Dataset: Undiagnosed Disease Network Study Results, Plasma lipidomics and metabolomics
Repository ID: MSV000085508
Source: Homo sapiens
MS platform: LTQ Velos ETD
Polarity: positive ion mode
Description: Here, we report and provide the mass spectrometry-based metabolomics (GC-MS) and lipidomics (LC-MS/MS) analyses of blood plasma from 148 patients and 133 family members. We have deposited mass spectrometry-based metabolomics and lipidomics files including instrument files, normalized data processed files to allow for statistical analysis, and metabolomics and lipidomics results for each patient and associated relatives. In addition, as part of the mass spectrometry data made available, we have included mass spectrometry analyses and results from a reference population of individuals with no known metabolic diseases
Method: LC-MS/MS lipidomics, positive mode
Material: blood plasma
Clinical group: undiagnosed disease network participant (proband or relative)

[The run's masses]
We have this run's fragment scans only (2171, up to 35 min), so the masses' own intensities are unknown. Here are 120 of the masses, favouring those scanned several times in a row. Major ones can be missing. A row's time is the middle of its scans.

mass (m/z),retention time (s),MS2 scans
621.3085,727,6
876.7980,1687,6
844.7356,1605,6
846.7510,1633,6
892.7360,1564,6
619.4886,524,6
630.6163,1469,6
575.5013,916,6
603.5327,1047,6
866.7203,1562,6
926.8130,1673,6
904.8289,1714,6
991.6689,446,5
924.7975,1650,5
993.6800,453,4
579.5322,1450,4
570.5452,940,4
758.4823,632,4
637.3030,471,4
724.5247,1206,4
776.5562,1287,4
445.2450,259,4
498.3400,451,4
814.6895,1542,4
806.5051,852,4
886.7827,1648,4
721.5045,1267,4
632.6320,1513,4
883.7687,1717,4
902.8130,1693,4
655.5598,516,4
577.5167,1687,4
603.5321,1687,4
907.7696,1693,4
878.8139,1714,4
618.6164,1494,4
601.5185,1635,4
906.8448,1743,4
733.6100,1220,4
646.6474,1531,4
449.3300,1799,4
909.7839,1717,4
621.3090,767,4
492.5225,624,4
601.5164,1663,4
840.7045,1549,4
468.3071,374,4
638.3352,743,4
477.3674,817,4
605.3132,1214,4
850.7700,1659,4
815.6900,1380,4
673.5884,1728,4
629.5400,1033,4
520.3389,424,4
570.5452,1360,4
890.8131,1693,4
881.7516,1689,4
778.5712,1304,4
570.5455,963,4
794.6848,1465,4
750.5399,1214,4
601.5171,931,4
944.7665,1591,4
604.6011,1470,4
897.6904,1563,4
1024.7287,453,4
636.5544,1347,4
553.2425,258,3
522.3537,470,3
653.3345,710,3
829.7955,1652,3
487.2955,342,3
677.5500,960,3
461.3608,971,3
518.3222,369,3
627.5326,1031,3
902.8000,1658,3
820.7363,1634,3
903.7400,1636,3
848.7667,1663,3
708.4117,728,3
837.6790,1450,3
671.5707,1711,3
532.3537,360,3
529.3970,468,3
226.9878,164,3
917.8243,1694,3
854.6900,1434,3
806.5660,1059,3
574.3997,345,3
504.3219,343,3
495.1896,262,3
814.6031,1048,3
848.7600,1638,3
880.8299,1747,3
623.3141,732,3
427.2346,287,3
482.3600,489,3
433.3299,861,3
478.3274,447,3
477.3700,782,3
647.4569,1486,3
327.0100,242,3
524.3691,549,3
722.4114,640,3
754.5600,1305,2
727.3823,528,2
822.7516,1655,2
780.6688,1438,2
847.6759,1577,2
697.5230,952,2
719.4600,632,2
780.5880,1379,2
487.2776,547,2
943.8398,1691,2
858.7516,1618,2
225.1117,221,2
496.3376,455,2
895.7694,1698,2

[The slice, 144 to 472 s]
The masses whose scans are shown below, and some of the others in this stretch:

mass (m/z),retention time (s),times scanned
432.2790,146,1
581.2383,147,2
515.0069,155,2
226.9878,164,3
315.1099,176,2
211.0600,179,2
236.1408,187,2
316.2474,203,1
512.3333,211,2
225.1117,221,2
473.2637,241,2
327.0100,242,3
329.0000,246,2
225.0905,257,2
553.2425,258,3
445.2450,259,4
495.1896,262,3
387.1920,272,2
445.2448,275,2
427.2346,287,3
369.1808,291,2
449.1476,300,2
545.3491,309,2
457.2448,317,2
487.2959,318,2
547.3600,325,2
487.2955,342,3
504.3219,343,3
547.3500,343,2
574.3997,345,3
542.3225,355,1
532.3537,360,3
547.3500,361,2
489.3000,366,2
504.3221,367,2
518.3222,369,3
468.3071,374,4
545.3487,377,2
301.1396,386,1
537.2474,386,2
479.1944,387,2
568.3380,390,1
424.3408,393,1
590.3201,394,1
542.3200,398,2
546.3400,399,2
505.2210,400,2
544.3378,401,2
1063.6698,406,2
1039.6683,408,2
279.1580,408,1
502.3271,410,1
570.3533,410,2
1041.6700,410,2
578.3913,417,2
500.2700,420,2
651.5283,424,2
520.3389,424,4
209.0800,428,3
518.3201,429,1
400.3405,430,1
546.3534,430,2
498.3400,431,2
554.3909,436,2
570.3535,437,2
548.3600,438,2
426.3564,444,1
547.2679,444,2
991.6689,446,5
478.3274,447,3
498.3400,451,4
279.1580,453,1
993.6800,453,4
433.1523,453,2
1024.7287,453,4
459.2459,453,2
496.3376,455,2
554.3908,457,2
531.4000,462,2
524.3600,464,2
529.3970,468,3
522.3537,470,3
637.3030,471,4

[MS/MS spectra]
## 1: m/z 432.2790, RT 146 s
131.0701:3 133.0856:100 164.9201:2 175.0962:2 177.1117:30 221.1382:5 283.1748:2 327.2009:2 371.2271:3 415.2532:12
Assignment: C18H38O10, seen as [M+NH4]+; assigned to Nonaethylene glycol, OCCOCCOCCOCCOCCOCCOCCOCCOCCO. Class: Organooxygen compounds.
Chance of each structure for C18H38O10 [M+NH4]+:
- Nonaethylene glycol, OCCOCCOCCOCCOCCOCCOCCOCCOCCO, p=0.92
- none of these, p=0.08
Peak assignments:
- 133.0856 C6H13O3+ from *CCOCCOCCO
- 177.1117 C8H17O4+ from *CCOCCOCCOCCO
- 221.1382 C10H21O5+ from *CCOCCOCCOCCOCCO
- 415.2532 C18H39O10+ loss of NH3

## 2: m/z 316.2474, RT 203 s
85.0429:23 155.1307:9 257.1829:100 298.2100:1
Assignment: Ion formula C17H34NO4+; adduct and structure open. This scan alone may not settle the call. Much of the strong signal is not assigned to this ion.

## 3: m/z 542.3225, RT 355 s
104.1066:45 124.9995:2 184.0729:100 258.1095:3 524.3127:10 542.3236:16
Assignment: Lipid: LPC 20:5 (C28H48NO7P, [M+H]+). The chain is known only by its carbons and double bonds.
Peak assignments:
- 104.1066 C5H14NO+
- 184.0729 C5H15NO4P+
- 524.3127 C28H47NO6P+ loss of H2O
- 542.3236 C28H49NO7P+ (precursor)

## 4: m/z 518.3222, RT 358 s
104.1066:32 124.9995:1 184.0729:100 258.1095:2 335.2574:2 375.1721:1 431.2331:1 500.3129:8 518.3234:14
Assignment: lysophosphatidylcholine; LPC 18:3; C26H48NO7P; [M+H]+. Double-bond position and branching are not determined.
Peak assignments:
- 104.1066 C5H14NO+
- 184.0729 C5H15NO4P+
- 500.3129 C26H47NO6P+ loss of H2O
- 518.3234 C26H49NO7P+ (precursor)

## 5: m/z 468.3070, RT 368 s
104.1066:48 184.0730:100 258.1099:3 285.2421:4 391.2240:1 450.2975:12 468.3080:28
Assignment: Lipid: LPC 14:0 (C22H46NO7P, [M+H]+).
Peak assignments:
- 104.1066 C5H14NO+
- 184.0730 C5H15NO4P+
- 285.2421 C17H33O3+
- 450.2975 C22H45NO6P+ loss of H2O
- 468.3080 C22H47NO7P+ (precursor)

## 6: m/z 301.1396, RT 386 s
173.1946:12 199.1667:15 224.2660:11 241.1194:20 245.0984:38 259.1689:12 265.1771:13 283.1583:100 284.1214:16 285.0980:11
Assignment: Ion formula C16H22NaO4+; adduct and structure open. This ion alone may not settle the call.

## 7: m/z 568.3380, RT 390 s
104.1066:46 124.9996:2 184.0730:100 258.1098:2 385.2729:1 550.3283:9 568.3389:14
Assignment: Fragments are those of a lysophosphatidylcholine. Mass fits LPC 22:6, C30H50NO7P, as [M+H]+.
Peak assignments:
- 104.1066 C5H14NO+
- 184.0730 C5H15NO4P+
- 550.3283 C30H49NO6P+ loss of H2O
- 568.3389 C30H51NO7P+ (precursor)

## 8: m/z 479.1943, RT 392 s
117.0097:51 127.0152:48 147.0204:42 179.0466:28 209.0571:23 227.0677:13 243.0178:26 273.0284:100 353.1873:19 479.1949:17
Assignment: Likely formula C21H36O8P2 ([M+H]+, ion C21H37O8P2+).
Chance of each structure for C21H36O8P2 [M+H]+:
- COP(=O)(OC)OCC1(CO)COP(Oc2ccc(C(C)(C)C)cc2C(C)(C)C)OC1 (in silico), p=0.13
- none of these, p=0.87
Peak assignments:
- 127.0152 C2H8O4P+
- 147.0204 C5H8O3P+
- 179.0466 C6H12O4P+
- 209.0571 C7H14O5P+
- 243.0178 C6H13O6P2+
- 273.0284 C7H15O7P2+
- 353.1873 C19H30O4P+
- 479.1949 C21H37O8P2+ (precursor)

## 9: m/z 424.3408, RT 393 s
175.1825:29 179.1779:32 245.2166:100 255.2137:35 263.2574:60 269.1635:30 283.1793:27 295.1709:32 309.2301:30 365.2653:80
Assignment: Tentative composition C25H46NO4+.

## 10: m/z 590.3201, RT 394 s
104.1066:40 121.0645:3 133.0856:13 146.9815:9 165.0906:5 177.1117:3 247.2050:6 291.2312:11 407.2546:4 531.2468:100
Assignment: Elutes with scan 7, and the two masses fit one molecule, C30H50NO7P, as [M+H]+ there and [M+Na]+ here. Likely the lipid LPC 22:6 (C30H50NO7P, [M+Na]+).
Peak assignments:
- 104.1066 C5H14NO+
- 146.9815 C2H5NaO4P+
- 165.0906 C10H13O2+
- 247.2050 C17H27O+
- 291.2312 C19H31O2+
- 531.2468 C27H41NaO7P+ loss of C3H9N

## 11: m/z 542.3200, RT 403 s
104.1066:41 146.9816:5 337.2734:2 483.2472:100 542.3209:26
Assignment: Likely formula C26H50NO7P ([M+Na]+, ion C26H50NNaO7P+). Class: Glycerophospholipids.
Peak assignments:
- 104.1066 C5H14NO+
- 146.9816 C2H5NaO4P+
- 483.2472 C23H41NaO7P+ loss of C3H9N
- 542.3209 C26H50NNaO7P+ (precursor)

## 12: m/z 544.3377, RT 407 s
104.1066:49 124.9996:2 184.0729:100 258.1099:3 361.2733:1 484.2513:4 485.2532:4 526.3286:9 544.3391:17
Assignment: [M+H]+ of LPC 20:4, C28H50NO7P (rule-based lipid annotation). The chain is known only by its carbons and double bonds.
Peak assignments:
- 104.1066 C5H14NO+
- 184.0729 C5H15NO4P+
- 526.3286 C28H49NO6P+ loss of H2O
- 544.3391 C28H51NO7P+ (precursor)

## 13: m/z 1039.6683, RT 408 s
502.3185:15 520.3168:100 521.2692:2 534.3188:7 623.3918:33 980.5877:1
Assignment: Tentative composition C52H101N2O14P2+. This scan alone may not settle the call. Much of the strong signal is not assigned to this ion.

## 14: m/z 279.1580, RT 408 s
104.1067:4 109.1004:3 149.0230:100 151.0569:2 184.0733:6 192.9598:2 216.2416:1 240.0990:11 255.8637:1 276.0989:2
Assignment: [M+H]+ of C16H22O4; a weak lead is Dibutyl phthalate, CCCCOC(=O)c1ccccc1C(=O)OCCCC or something close to it. Class: Benzene and substituted derivatives.
Peak assignments:
- 149.0230 C8H5O3+

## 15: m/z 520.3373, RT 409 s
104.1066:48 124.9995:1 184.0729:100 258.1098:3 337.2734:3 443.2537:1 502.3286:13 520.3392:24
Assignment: Fragments are those of a lysophosphatidylcholine. Mass fits LPC 18:2, C26H50NO7P, as [M+H]+. Double-bond position and branching are not determined.
Peak assignments:
- 104.1066 C5H14NO+
- 184.0729 C5H15NO4P+
- 502.3286 C26H49NO6P+ loss of H2O
- 520.3392 C26H51NO7P+ (precursor)

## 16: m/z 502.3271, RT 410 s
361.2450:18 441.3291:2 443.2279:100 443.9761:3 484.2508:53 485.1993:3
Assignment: Tentative composition C26H49NO6P+. This scan alone may not settle the call.

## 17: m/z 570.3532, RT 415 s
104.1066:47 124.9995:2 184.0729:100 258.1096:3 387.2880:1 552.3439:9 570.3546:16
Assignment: Level 3: LPC 22:5 | C30H52NO7P | [M+H]+.
Peak assignments:
- 104.1066 C5H14NO+
- 184.0729 C5H15NO4P+
- 552.3439 C30H51NO6P+ loss of H2O
- 570.3546 C30H53NO7P+ (precursor)

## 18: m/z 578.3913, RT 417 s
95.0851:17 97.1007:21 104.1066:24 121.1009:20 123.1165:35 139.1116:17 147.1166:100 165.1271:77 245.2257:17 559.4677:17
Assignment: Fragments with one fitting formula: 165.1271 C11H17O+, 147.1166 C11H15+, 139.1116 C9H15O+, 123.1165 C9H15+, 121.1009 C9H13+, 104.1066 C5H14NO+, 97.1007 C7H13+, 95.0851 C7H11+. Commonly read as 104.1066 (choline), though other structures fit. No confident formula. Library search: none.

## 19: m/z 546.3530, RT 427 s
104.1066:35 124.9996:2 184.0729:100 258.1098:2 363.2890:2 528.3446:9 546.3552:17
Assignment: Lipid: LPC 20:3 (C28H52NO7P, [M+H]+). Double-bond position and branching are not determined.
Peak assignments:
- 104.1066 C5H14NO+
- 184.0729 C5H15NO4P+
- 528.3446 C28H51NO6P+ loss of H2O
- 546.3552 C28H53NO7P+ (precursor)

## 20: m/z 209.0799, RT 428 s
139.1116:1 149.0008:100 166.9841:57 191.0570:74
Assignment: Tentative composition C11H13O4+. Much of the strong signal is not assigned to this ion.

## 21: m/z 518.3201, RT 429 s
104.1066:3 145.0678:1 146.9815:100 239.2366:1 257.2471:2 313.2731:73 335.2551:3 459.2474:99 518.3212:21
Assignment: A weak lead: LPC 16:0, C24H50NO7P, [M+Na]+.
Peak assignments:
- 146.9815 C2H5NaO4P+
- 313.2731 C19H37O3+
- 459.2474 C21H41NaO7P+ loss of C3H9N
- 518.3212 C24H50NNaO7P+ (precursor)

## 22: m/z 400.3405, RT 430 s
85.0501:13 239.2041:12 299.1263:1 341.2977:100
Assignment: Ion formula C23H46NO4+; adduct and structure open. Much of the strong signal is not assigned to this ion.

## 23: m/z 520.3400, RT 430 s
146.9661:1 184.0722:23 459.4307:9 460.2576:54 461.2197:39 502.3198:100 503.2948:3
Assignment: Tentative composition C26H51NO7P+. This scan alone may not settle the call. Much of the strong signal is not assigned to this ion.

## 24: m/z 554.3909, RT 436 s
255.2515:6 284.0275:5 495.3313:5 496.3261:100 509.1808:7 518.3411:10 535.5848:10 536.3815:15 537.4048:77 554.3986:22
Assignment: Tentative composition C26H57N3O7P+. This scan alone may not settle the call.
Peak assignments:
- 536.3815 C26H55N3O6P+ loss of H2O

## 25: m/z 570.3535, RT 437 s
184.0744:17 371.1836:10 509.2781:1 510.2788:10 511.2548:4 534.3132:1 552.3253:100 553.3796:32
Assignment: Ion formula C30H53NO7P+; adduct and structure open. This scan alone may not settle the call.

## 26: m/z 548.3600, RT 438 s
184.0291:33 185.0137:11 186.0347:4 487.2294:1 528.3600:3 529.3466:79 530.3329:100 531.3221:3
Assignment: Tentative composition C28H53NO7P+. The selected precursor is its M+2 isotope peak.

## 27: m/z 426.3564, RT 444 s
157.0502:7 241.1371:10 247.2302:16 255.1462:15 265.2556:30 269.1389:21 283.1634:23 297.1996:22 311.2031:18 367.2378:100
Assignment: Tentative composition C25H48NO4+. Much of the strong signal is not assigned to this ion.

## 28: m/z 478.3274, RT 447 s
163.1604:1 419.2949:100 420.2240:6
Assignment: Ion formula C24H49NO6P+; adduct and structure open. This scan alone may not settle the call.

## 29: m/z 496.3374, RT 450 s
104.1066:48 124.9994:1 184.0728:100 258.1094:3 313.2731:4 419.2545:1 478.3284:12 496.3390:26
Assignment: Lipid: LPC 16:0 (C24H50NO7P, [M+H]+).
Peak assignments:
- 104.1066 C5H14NO+
- 184.0728 C5H15NO4P+
- 478.3284 C24H49NO6P+ loss of H2O
- 496.3390 C24H51NO7P+ (precursor)

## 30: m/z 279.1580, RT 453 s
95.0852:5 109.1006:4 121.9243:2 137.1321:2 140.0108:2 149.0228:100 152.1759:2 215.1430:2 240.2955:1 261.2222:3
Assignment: [M+H]+ of C16H22O4; a weak lead is Dibutyl phthalate, CCCCOC(=O)c1ccccc1C(=O)OCCCC or something close to it. Class: Benzene and substituted derivatives.
Peak assignments:
- 95.0852 C7H11+
- 149.0228 C8H5O3+

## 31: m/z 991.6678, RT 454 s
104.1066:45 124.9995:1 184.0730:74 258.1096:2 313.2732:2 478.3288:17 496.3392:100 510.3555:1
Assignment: Ion formula C48H101N2O14P2+; adduct and structure open. Class: Glycerophospholipids.
Peak assignments:
- 104.1066 C5H14NO+
- 184.0730 C5H15NO4P+

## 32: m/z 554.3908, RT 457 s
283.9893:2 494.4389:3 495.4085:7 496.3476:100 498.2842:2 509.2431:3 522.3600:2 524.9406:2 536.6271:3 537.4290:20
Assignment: Tentative composition C26H57N3O7P+. This scan alone may not settle the call.

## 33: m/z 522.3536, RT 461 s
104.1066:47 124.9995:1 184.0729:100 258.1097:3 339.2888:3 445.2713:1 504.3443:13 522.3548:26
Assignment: Level 3: LPC 18:1 | C26H52NO7P | [M+H]+. The chain is known only by its carbons and double bonds.
Peak assignments:
- 104.1066 C5H14NO+
- 184.0729 C5H15NO4P+
- 504.3443 C26H51NO6P+ loss of H2O
- 522.3548 C26H53NO7P+ (precursor)

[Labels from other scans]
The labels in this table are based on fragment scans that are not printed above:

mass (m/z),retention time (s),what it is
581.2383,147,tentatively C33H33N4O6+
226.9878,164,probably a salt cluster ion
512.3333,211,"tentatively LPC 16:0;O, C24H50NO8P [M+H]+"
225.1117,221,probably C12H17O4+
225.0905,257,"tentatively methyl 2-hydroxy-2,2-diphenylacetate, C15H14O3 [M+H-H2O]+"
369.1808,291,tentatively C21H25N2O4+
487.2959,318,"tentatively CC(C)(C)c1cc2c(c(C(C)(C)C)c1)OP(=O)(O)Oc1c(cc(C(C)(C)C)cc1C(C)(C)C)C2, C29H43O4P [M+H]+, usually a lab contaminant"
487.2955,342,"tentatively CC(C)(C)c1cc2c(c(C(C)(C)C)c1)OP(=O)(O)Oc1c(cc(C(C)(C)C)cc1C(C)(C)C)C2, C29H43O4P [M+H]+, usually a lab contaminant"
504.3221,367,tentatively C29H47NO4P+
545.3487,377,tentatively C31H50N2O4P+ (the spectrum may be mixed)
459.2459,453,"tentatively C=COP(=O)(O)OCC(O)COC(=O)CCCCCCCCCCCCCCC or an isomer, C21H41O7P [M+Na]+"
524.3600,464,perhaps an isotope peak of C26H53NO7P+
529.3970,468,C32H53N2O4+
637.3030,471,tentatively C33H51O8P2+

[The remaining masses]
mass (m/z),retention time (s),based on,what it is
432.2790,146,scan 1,"Nonaethylene glycol, C18H38O10 [M+NH4]+, usually a lab contaminant"
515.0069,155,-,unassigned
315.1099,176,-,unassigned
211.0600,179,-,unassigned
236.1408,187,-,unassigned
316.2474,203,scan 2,probably C17H34NO4+ (the spectrum may be mixed)
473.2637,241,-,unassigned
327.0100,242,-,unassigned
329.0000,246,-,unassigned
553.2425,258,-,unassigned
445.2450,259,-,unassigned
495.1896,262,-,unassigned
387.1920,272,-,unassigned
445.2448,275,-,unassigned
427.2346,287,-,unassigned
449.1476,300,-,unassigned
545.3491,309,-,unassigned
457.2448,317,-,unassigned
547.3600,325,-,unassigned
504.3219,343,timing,"probably [M+NH4]+ of the molecule that gives 487.2955 (C29H43O4P), usually a lab contaminant"
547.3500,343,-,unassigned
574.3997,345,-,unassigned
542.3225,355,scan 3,"LPC 20:5, C28H48NO7P [M+H]+"
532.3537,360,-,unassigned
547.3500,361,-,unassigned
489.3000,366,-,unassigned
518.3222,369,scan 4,"LPC 18:3, C26H48NO7P [M+H]+"
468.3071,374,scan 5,"LPC 14:0, C22H46NO7P [M+H]+"
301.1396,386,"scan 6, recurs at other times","probably C16H22NaO4+ (perhaps background, or a peak's tail)"
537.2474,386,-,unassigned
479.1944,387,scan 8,probably C21H36O8P2 [M+H]+
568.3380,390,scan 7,"LPC 22:6, C30H50NO7P [M+H]+"
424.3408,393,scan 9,tentatively C25H46NO4+
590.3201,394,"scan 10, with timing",probably [M+Na]+ of the molecule that gives 568.3380 (LPC 22:6)
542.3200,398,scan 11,probably C26H50NO7P [M+Na]+
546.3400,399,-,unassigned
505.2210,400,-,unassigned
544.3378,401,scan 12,"LPC 20:4, C28H50NO7P [M+H]+"
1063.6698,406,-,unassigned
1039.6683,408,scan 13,tentatively C52H101N2O14P2+ (the spectrum may be mixed)
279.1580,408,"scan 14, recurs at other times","tentatively Dibutyl phthalate or an isomer, C16H22O4 [M+H]+, usually a lab contaminant (perhaps background, or a peak's tail)"
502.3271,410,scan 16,tentatively C26H49NO6P+
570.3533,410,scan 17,"LPC 22:5, C30H52NO7P [M+H]+"
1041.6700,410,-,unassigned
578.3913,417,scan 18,unassigned
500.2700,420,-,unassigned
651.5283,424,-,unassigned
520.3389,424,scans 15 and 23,"LPC 18:2, C26H50NO7P [M+H]+"
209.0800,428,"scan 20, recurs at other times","tentatively C11H13O4+ (the spectrum may be mixed) (perhaps background, or a peak's tail)"
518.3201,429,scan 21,"tentatively LPC 16:0, C24H50NO7P [M+Na]+"
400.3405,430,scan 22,probably C23H46NO4+ (the spectrum may be mixed)
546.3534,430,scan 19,"LPC 20:3, C28H52NO7P [M+H]+"
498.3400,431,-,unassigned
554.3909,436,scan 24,tentatively C26H57N3O7P+
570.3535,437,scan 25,probably C30H53NO7P+
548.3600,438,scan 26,perhaps an isotope peak of C28H53NO7P+
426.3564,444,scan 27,tentatively C25H48NO4+ (the spectrum may be mixed)
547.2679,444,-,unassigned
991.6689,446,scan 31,C48H101N2O14P2+
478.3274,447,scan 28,probably C24H49NO6P+
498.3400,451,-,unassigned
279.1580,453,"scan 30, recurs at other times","tentatively Dibutyl phthalate or an isomer, C16H22O4 [M+H]+, usually a lab contaminant (perhaps background, or a peak's tail)"
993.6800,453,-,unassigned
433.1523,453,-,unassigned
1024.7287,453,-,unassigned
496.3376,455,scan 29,"LPC 16:0, C24H50NO7P [M+H]+"
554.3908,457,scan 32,tentatively C26H57N3O7P+
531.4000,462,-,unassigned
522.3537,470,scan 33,"LPC 18:1, C26H52NO7P [M+H]+"

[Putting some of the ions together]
- At 342 s, 2 masses probably come from one molecule, tentatively CC(C)(C)c1cc2c(c(C(C)(C)C)c1)OP(=O)(O)Oc1c(cc(C(C)(C)C)cc1C(C)(C)C)C2 (C29H43O4P), usually a lab contaminant: 487.2955 [M+H]+ and 504.3219 [M+NH4]+.
- At 390 s, 2 masses probably come from one molecule, LPC 22:6 (C30H50NO7P): 568.3380 [M+H]+ and 590.3201 [M+Na]+.